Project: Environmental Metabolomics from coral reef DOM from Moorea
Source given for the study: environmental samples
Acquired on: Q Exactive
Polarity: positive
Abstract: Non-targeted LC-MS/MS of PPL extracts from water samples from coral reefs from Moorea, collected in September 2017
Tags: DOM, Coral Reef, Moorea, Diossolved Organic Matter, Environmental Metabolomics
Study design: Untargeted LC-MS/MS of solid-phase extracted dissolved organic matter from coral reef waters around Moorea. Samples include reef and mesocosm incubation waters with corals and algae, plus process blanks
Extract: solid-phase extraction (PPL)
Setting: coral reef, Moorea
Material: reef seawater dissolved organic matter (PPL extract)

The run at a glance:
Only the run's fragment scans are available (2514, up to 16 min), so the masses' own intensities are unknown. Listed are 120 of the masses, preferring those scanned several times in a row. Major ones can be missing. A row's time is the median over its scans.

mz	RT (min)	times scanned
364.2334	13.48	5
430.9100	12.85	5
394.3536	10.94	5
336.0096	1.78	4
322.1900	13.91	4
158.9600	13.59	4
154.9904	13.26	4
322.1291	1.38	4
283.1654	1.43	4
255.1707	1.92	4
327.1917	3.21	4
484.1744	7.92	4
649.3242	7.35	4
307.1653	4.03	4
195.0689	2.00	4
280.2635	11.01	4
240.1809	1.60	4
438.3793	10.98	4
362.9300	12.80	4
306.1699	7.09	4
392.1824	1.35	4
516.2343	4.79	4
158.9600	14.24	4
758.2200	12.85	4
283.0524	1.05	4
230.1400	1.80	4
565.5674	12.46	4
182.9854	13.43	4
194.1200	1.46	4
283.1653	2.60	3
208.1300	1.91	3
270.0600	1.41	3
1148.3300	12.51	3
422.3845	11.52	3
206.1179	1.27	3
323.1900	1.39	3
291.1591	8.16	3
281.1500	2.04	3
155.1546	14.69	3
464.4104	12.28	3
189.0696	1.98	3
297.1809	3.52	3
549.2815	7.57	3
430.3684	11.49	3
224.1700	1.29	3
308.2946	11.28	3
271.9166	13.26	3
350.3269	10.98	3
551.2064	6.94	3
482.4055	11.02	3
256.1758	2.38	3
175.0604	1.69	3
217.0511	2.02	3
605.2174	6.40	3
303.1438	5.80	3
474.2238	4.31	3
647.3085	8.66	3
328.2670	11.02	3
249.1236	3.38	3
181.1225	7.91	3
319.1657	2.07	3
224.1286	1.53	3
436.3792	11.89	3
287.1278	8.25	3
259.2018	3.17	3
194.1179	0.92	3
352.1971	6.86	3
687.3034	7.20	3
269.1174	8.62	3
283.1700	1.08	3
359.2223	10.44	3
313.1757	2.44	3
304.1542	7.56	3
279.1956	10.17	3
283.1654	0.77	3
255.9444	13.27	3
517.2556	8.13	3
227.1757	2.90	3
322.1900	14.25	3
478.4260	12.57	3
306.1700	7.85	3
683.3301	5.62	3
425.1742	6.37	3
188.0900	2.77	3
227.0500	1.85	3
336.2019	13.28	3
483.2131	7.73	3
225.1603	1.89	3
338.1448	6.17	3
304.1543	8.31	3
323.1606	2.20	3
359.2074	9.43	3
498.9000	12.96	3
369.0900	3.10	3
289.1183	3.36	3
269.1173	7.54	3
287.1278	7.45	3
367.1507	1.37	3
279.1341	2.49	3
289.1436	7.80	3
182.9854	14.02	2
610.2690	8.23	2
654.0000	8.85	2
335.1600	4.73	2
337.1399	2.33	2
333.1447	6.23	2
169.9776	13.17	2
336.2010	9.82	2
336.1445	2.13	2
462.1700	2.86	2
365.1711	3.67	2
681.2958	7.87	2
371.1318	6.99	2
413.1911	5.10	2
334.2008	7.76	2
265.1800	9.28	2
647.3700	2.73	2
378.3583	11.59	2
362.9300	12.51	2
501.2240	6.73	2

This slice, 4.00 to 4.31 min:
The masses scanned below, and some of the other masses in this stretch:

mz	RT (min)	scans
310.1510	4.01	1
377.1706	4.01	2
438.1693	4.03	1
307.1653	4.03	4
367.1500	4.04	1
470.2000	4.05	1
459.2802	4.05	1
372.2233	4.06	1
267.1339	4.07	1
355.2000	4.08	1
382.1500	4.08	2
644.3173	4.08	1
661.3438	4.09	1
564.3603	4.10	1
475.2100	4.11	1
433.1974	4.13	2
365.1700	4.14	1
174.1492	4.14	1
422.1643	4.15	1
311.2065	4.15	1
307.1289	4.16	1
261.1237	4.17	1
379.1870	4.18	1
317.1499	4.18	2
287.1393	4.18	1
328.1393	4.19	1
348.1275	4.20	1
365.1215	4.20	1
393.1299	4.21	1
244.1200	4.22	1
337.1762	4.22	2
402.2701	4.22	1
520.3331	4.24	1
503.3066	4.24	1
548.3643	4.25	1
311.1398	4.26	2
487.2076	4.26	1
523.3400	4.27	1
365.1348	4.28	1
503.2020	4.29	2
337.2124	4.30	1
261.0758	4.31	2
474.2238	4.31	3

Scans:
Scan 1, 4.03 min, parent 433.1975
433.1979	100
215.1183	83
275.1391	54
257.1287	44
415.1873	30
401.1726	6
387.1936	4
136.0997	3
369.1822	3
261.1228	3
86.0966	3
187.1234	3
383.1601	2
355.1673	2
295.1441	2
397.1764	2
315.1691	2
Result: Likely formula C22H28N2O7 ([M+H]+, ion C22H29N2O7+). Confidence 0.86.
Fragment ions:
- 433.1979 C22H29N2O7+ (precursor)
- 415.1873 C22H27N2O6+
- 401.1726 C21H25N2O6+
- 387.1936 C21H27N2O5+
- 275.1391 C15H19N2O3+
- 257.1287 C15H17N2O2+
- 215.1183 C13H15N2O+

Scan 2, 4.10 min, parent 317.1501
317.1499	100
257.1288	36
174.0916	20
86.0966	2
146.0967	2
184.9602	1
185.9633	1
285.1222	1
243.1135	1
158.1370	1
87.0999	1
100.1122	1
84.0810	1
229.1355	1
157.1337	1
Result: Composition C17H21N2O4+; not identified further. Confidence 0.99.
Fragment ions:
- 317.1499 C17H21N2O4+ (precursor)
- 257.1288 C15H17N2O2+
- 174.0916 C11H12NO+
- 146.0967 C10H12N+
- 86.0966 C5H12N+

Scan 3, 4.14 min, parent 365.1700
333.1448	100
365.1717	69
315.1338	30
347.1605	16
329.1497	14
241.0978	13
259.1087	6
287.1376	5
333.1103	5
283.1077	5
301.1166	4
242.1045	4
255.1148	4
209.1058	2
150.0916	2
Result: Composition C18H25N2O6+; not identified further. Confidence 0.91.
Fragment ions:
- 365.1717 C18H25N2O6+ (precursor)
- 347.1605 C18H23N2O5+
- 333.1448 C17H21N2O5+
- 329.1497 C18H21N2O4+
- 315.1338 C17H19N2O4+
- 283.1077 C16H15N2O3+
- 259.1087 C14H15N2O3+

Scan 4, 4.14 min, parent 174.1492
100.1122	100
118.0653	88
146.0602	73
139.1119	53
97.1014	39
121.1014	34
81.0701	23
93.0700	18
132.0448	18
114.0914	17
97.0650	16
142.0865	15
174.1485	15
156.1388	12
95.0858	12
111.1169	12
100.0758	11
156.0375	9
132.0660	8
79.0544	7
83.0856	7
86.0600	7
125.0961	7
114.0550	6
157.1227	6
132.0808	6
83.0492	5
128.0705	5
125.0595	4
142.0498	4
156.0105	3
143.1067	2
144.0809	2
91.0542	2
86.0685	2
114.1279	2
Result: Likely formula C9H19NO2 ([M+H]+, ion C9H20NO2+). This scan alone may not settle the call. Confidence 0.89.
Fragment ions:
- 174.1485 C9H20NO2+ (precursor)
- 157.1227 C9H17O2+
- 156.1388 C9H18NO+
- 139.1119 C9H15O+
- 125.0961 C8H13O+
- 121.1014 C9H13+
- 114.0914 C6H12NO+
- 111.1169 C8H15+
- 100.1122 C6H14N+
- 100.0758 C5H10NO+
- 97.1014 C7H13+
- 97.0650 C6H9O+
- 95.0858 C7H11+
- 93.0700 C7H9+
- 86.0600 C4H8NO+
- 83.0856 C6H11+
- 83.0492 C5H7O+
- 81.0701 C6H9+
- 79.0544 C6H7+

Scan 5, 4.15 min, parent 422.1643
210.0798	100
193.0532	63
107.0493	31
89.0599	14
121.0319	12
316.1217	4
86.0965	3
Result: Fragments with one fitting formula: 107.0493 C7H7O+, 89.0599 C4H9O2+. Formula candidates: C21H28NO6S+, score 0.41. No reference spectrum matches.

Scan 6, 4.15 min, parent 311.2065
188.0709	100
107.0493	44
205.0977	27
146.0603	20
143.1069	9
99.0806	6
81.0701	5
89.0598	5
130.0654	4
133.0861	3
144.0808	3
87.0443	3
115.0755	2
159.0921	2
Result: Composition C14H31O7+; not identified further. This scan alone may not settle the call. Some main peaks are unassigned, so the spectrum may be mixed.

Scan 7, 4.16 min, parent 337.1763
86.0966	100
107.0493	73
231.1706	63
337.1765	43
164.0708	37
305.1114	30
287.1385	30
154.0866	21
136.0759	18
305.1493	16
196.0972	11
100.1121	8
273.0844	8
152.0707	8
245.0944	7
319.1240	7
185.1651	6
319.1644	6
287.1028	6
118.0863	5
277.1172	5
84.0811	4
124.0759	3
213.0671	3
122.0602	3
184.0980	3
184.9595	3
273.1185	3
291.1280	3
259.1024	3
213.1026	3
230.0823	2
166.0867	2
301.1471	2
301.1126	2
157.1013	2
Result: Tentative composition C17H25N2O5+. Confidence 0.82.
Fragment ions:
- 337.1765 C17H25N2O5+ (precursor)
- 319.1644 C17H23N2O4+
- 305.1493 C16H21N2O4+
- 287.1385 C16H19N2O3+
- 196.0972 C10H14NO3+
- 185.1651 C10H21N2O+
- 164.0708 C9H10NO2+
- 154.0866 C8H12NO2+
- 152.0707 C8H10NO2+
- 136.0759 C8H10NO+
- 118.0863 C5H12NO2+
- 107.0493 C7H7O+
- 100.1121 C6H14N+
- 86.0966 C5H12N+

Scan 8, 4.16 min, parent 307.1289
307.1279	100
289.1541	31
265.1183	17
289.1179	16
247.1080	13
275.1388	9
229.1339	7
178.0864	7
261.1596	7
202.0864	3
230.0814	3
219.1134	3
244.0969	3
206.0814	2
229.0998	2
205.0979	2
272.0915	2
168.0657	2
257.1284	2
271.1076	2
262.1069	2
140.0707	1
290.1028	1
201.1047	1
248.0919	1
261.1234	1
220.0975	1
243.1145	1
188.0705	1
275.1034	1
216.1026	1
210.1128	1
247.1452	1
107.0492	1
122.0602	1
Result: Tentative composition C15H19N2O5+. Confidence 0.75.
Fragment ions:
- 307.1279 C15H19N2O5+ (precursor)
- 289.1179 C15H17N2O4+
- 272.0915 C15H14NO4+
- 271.1076 C15H15N2O3+
- 265.1183 C13H17N2O4+
- 262.1069 C14H16NO4+
- 247.1080 C13H15N2O3+
- 244.0969 C14H14NO3+
- 230.0814 C13H12NO3+
- 229.1339 C14H17N2O+
- 219.1134 C12H15N2O2+
- 206.0814 C11H12NO3+
- 205.0979 C11H13N2O2+
- 202.0864 C12H12NO2+
- 178.0864 C10H12NO2+
- 168.0657 C8H10NO3+
- 140.0707 C7H10NO2+

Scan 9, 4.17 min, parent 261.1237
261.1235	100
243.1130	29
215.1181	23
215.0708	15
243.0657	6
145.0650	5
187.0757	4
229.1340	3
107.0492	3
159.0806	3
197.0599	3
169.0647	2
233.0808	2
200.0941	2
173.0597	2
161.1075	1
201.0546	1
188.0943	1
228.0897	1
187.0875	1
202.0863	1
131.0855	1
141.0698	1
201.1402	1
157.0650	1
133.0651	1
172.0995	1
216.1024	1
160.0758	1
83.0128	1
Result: Likely formula C14H16N2O3 ([M+H]+, ion C14H17N2O3+). Confidence 0.91.
Fragment ions:
- 261.1235 C14H17N2O3+ (precursor)
- 243.1130 C14H15N2O2+
- 215.1181 C13H15N2O+
- 215.0708 C13H11O3+
- 201.0546 C12H9O3+
- 197.0599 C13H9O2+
- 187.0757 C12H11O2+
- 173.0597 C11H9O2+
- 169.0647 C12H9O+
- 161.1075 C10H13N2+
- 159.0806 C11H11O+
- 145.0650 C10H9O+
- 107.0492 C7H7O+

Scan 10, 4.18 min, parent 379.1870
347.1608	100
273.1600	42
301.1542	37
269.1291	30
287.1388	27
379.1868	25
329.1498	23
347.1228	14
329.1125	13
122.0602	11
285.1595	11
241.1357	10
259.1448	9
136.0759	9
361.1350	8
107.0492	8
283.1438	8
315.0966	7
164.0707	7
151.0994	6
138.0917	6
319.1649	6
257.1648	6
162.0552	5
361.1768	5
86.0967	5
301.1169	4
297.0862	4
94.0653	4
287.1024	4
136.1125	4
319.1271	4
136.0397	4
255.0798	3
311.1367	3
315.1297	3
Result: Neutral losses: CH4O to 347.1608. Formula candidates: C19H27N2O6+, score 0.77. If right, neutral C19H26N2O6, [M+H]+. If C19H27N2O6+: fragments: 361.1768 C19H25N2O5+, 347.1608 C18H23N2O5+, 329.1498 C18H21N2O4+, 319.1649 C17H23N2O4+, 301.1542 C17H21N2O3+, 287.1388 C16H19N2O3+, 285.1595 C17H21N2O2+, 283.1438 C17H19N2O2+, 273.1600 C16H21N2O2+, 269.1291 C16H17N2O2+, 259.1448 C15H19N2O2+, 257.1648 C16H21N2O+, 164.0707 C9H10NO2+, 162.0552 C9H8NO2+, 138.0917 C8H12NO+, 136.1125 C9H14N+, 136.0759 C8H10NO+, 122.0602 C7H8NO+, 107.0492 C7H7O+, 94.0653 C6H8N+, 86.0967 C5H12N+. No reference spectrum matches.

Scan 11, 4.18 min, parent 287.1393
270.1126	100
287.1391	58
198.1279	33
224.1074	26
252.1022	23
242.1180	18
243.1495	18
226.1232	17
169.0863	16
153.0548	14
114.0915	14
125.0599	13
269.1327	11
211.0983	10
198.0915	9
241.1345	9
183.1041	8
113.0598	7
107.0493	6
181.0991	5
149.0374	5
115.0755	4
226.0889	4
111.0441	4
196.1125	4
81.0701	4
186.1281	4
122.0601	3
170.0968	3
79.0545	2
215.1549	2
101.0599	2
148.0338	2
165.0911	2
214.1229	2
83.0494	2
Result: Composition C16H19N2O3+; not identified further. Confidence 1.00.
Fragment ions:
- 287.1391 C16H19N2O3+ (precursor)
- 270.1126 C16H16NO3+
- 252.1022 C16H14NO2+
- 243.1495 C15H19N2O+
- 242.1180 C15H16NO2+
- 241.1345 C15H17N2O+
- 226.1232 C15H16NO+
- 224.1074 C15H14NO+
- 198.1279 C14H16N+
- 198.0915 C13H12NO+
- 196.1125 C14H14N+
- 169.0863 C9H13O3+
- 153.0548 C8H9O3+
- 125.0599 C7H9O2+
- 115.0755 C6H11O2+
- 114.0915 C6H12NO+
- 113.0598 C6H9O2+
- 111.0441 C6H7O2+
- 107.0493 C7H7O+

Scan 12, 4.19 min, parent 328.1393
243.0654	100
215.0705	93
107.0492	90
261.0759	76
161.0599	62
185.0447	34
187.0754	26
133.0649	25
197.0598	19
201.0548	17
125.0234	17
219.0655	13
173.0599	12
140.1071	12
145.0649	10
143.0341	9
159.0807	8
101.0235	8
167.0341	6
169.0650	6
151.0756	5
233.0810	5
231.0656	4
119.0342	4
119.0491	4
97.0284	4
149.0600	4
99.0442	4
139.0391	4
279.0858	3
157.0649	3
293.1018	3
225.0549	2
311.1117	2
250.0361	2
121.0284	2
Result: Composition C15H22NO7+; not identified further. Confidence 1.00.
Fragment ions:
- 261.0759 C14H13O5+
- 243.0654 C14H11O4+
- 233.0810 C13H13O4+
- 231.0656 C13H11O4+
- 219.0655 C12H11O4+
- 215.0705 C13H11O3+
- 201.0548 C12H9O3+
- 197.0598 C13H9O2+
- 187.0754 C12H11O2+
- 185.0447 C8H9O5+
- 173.0599 C11H9O2+
- 169.0650 C12H9O+
- 167.0341 C8H7O4+
- 161.0599 C10H9O2+
- 159.0807 C11H11O+
- 151.0756 C9H11O2+
- 149.0600 C9H9O2+
- 145.0649 C10H9O+
- 143.0341 C6H7O4+
- 133.0649 C9H9O+
- 125.0234 C6H5O3+
- 119.0491 C8H7O+
- 119.0342 C4H7O4+
- 107.0492 C7H7O+
- 101.0235 C4H5O3+
- 99.0442 C5H7O2+
- 97.0284 C5H5O2+

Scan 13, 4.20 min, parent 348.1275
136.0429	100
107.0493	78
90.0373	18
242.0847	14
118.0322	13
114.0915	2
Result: Tentative composition C17H19N2O6+. The selected precursor is its M+1 isotope peak.

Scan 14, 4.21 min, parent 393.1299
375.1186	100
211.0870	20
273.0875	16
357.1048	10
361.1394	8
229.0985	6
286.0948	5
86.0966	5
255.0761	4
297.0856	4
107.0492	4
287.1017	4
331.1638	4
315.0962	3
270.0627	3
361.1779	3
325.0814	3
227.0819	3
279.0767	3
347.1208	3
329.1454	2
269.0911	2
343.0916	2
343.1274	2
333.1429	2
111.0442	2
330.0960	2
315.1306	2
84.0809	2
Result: Likely formula C18H20N2O8 ([M+H]+, ion C18H21N2O8+). Confidence 0.83.
Fragment ions:
- 375.1186 C18H19N2O7+
- 273.0875 C14H13N2O4+
- 255.0761 C14H11N2O3+
- 211.0870 C13H11N2O+
- 107.0492 C7H7O+
- 86.0966 C5H12N+

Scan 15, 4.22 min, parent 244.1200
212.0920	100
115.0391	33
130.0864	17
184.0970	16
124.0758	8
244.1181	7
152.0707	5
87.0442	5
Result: Likely formula C11H17NO5 ([M+H]+, ion C11H18NO5+). Confidence 0.84.
Fragment ions:
- 244.1181 C11H18NO5+ (precursor)
- 212.0920 C10H14NO4+
- 184.0970 C9H14NO3+
- 152.0707 C8H10NO2+
- 130.0864 C6H12NO2+
- 124.0758 C7H10NO+
- 115.0391 C5H7O3+
- 87.0442 C4H7O2+

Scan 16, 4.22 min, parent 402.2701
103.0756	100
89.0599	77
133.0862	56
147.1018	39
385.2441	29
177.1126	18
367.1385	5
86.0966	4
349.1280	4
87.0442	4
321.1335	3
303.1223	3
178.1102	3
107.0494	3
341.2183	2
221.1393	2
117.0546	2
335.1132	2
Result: [M+NH4]+ of C17H36O9, probably COCCOCCOCCOCCOCCOCCOCCOCCO. Confidence 0.76. Class: Organooxygen compounds.
Fragment ions:
- 385.2441 C17H37O9+
- 177.1126 C8H17O4+
- 147.1018 C7H15O3+ (*CCOCCOCCOC)
- 133.0862 C6H13O3+
- 103.0756 C5H11O2+ (*CCOCCOC)
- 89.0599 C4H9O2+
Candidates for C17H36O9 [M+NH4]+, with the chance of each:
- COCCOCCOCCOCCOCCOCCOCCOCCO (0.76)
- none of these (0.24)

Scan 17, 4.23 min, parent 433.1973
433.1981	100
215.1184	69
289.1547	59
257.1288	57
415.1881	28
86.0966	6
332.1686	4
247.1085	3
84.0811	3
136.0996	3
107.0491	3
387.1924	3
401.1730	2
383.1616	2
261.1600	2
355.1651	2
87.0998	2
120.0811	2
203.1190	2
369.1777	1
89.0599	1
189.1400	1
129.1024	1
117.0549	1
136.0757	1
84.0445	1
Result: Tentative composition C22H29N2O7+. Confidence 0.82.
Fragment ions:
- 433.1981 C22H29N2O7+ (precursor)
- 415.1881 C22H27N2O6+
- 387.1924 C21H27N2O5+
- 289.1547 C16H21N2O3+
- 257.1288 C15H17N2O2+
- 247.1085 C13H15N2O3+
- 215.1184 C13H15N2O+
- 107.0491 C7H7O+
- 86.0966 C5H12N+
- 84.0811 C5H10N+

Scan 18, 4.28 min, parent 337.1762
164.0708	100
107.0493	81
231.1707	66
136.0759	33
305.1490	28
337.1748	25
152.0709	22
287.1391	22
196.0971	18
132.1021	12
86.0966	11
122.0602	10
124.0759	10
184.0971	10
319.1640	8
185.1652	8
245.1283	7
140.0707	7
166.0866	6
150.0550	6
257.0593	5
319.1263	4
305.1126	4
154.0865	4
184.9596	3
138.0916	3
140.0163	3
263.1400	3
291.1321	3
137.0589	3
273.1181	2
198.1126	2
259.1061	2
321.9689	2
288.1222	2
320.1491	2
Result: Tentative composition C17H25N2O5+. Confidence 0.82.
Fragment ions:
- 337.1748 C17H25N2O5+ (precursor)
- 305.1490 C16H21N2O4+
- 287.1391 C16H19N2O3+
- 245.1283 C14H17N2O2+
- 196.0971 C10H14NO3+
- 185.1652 C10H21N2O+
- 184.0971 C9H14NO3+
- 166.0866 C9H12NO2+
- 164.0708 C9H10NO2+
- 152.0709 C8H10NO2+
- 150.0550 C8H8NO2+
- 140.0707 C7H10NO2+
- 136.0759 C8H10NO+
- 132.1021 C6H14NO2+
- 124.0759 C7H10NO+
- 122.0602 C7H8NO+
- 107.0493 C7H7O+
- 86.0966 C5H12N+

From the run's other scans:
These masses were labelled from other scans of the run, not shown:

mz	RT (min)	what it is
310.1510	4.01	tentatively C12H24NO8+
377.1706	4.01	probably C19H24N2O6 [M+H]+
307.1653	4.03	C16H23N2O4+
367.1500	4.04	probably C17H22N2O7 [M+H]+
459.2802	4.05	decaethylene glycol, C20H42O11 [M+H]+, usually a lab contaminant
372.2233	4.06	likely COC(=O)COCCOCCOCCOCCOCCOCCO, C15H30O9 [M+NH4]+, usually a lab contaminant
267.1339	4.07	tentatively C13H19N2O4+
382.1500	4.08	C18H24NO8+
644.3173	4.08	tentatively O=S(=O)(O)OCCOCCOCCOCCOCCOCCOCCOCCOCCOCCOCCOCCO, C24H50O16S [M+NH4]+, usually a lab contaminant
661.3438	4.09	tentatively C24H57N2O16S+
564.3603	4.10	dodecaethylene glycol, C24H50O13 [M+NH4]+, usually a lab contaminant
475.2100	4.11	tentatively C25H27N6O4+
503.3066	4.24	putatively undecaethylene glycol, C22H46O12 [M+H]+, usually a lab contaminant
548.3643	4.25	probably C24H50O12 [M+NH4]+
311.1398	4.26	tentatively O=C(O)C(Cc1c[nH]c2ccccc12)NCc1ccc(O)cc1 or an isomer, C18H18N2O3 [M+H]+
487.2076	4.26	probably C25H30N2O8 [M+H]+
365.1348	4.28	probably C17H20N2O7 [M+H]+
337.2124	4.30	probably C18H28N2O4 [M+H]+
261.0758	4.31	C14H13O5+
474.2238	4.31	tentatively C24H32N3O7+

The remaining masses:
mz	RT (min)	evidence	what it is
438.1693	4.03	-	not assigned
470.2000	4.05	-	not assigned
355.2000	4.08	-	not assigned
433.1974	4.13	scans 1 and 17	probably C22H28N2O7 [M+H]+
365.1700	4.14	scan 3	C18H25N2O6+
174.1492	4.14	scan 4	probably C9H19NO2 [M+H]+
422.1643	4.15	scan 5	not assigned
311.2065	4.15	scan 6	probably C14H31O7+ (the spectrum may be mixed)
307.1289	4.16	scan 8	tentatively C15H19N2O5+
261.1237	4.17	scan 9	probably C14H16N2O3 [M+H]+
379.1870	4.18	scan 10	not assigned
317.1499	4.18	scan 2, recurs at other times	C17H21N2O4+ (perhaps background, or a peak's tail)
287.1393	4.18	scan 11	C16H19N2O3+
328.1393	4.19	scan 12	C15H22NO7+
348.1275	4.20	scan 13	perhaps an isotope peak of C17H19N2O6+
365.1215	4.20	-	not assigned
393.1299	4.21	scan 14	probably C18H20N2O8 [M+H]+
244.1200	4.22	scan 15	probably C11H17NO5 [M+H]+
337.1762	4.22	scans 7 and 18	tentatively C17H25N2O5+
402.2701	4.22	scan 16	likely COCCOCCOCCOCCOCCOCCOCCOCCO, C17H36O9 [M+NH4]+, usually a lab contaminant
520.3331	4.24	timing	probably [M+NH4]+ of the molecule that gives 503.3066 (putatively undecaethylene glycol), usually a lab contaminant
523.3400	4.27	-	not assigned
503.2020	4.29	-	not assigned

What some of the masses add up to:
- At 4.24 min, 2 masses probably come from one molecule, putatively undecaethylene glycol (C22H46O12), usually a lab contaminant: 503.3066 [M+H]+ and 520.3331 [M+NH4]+.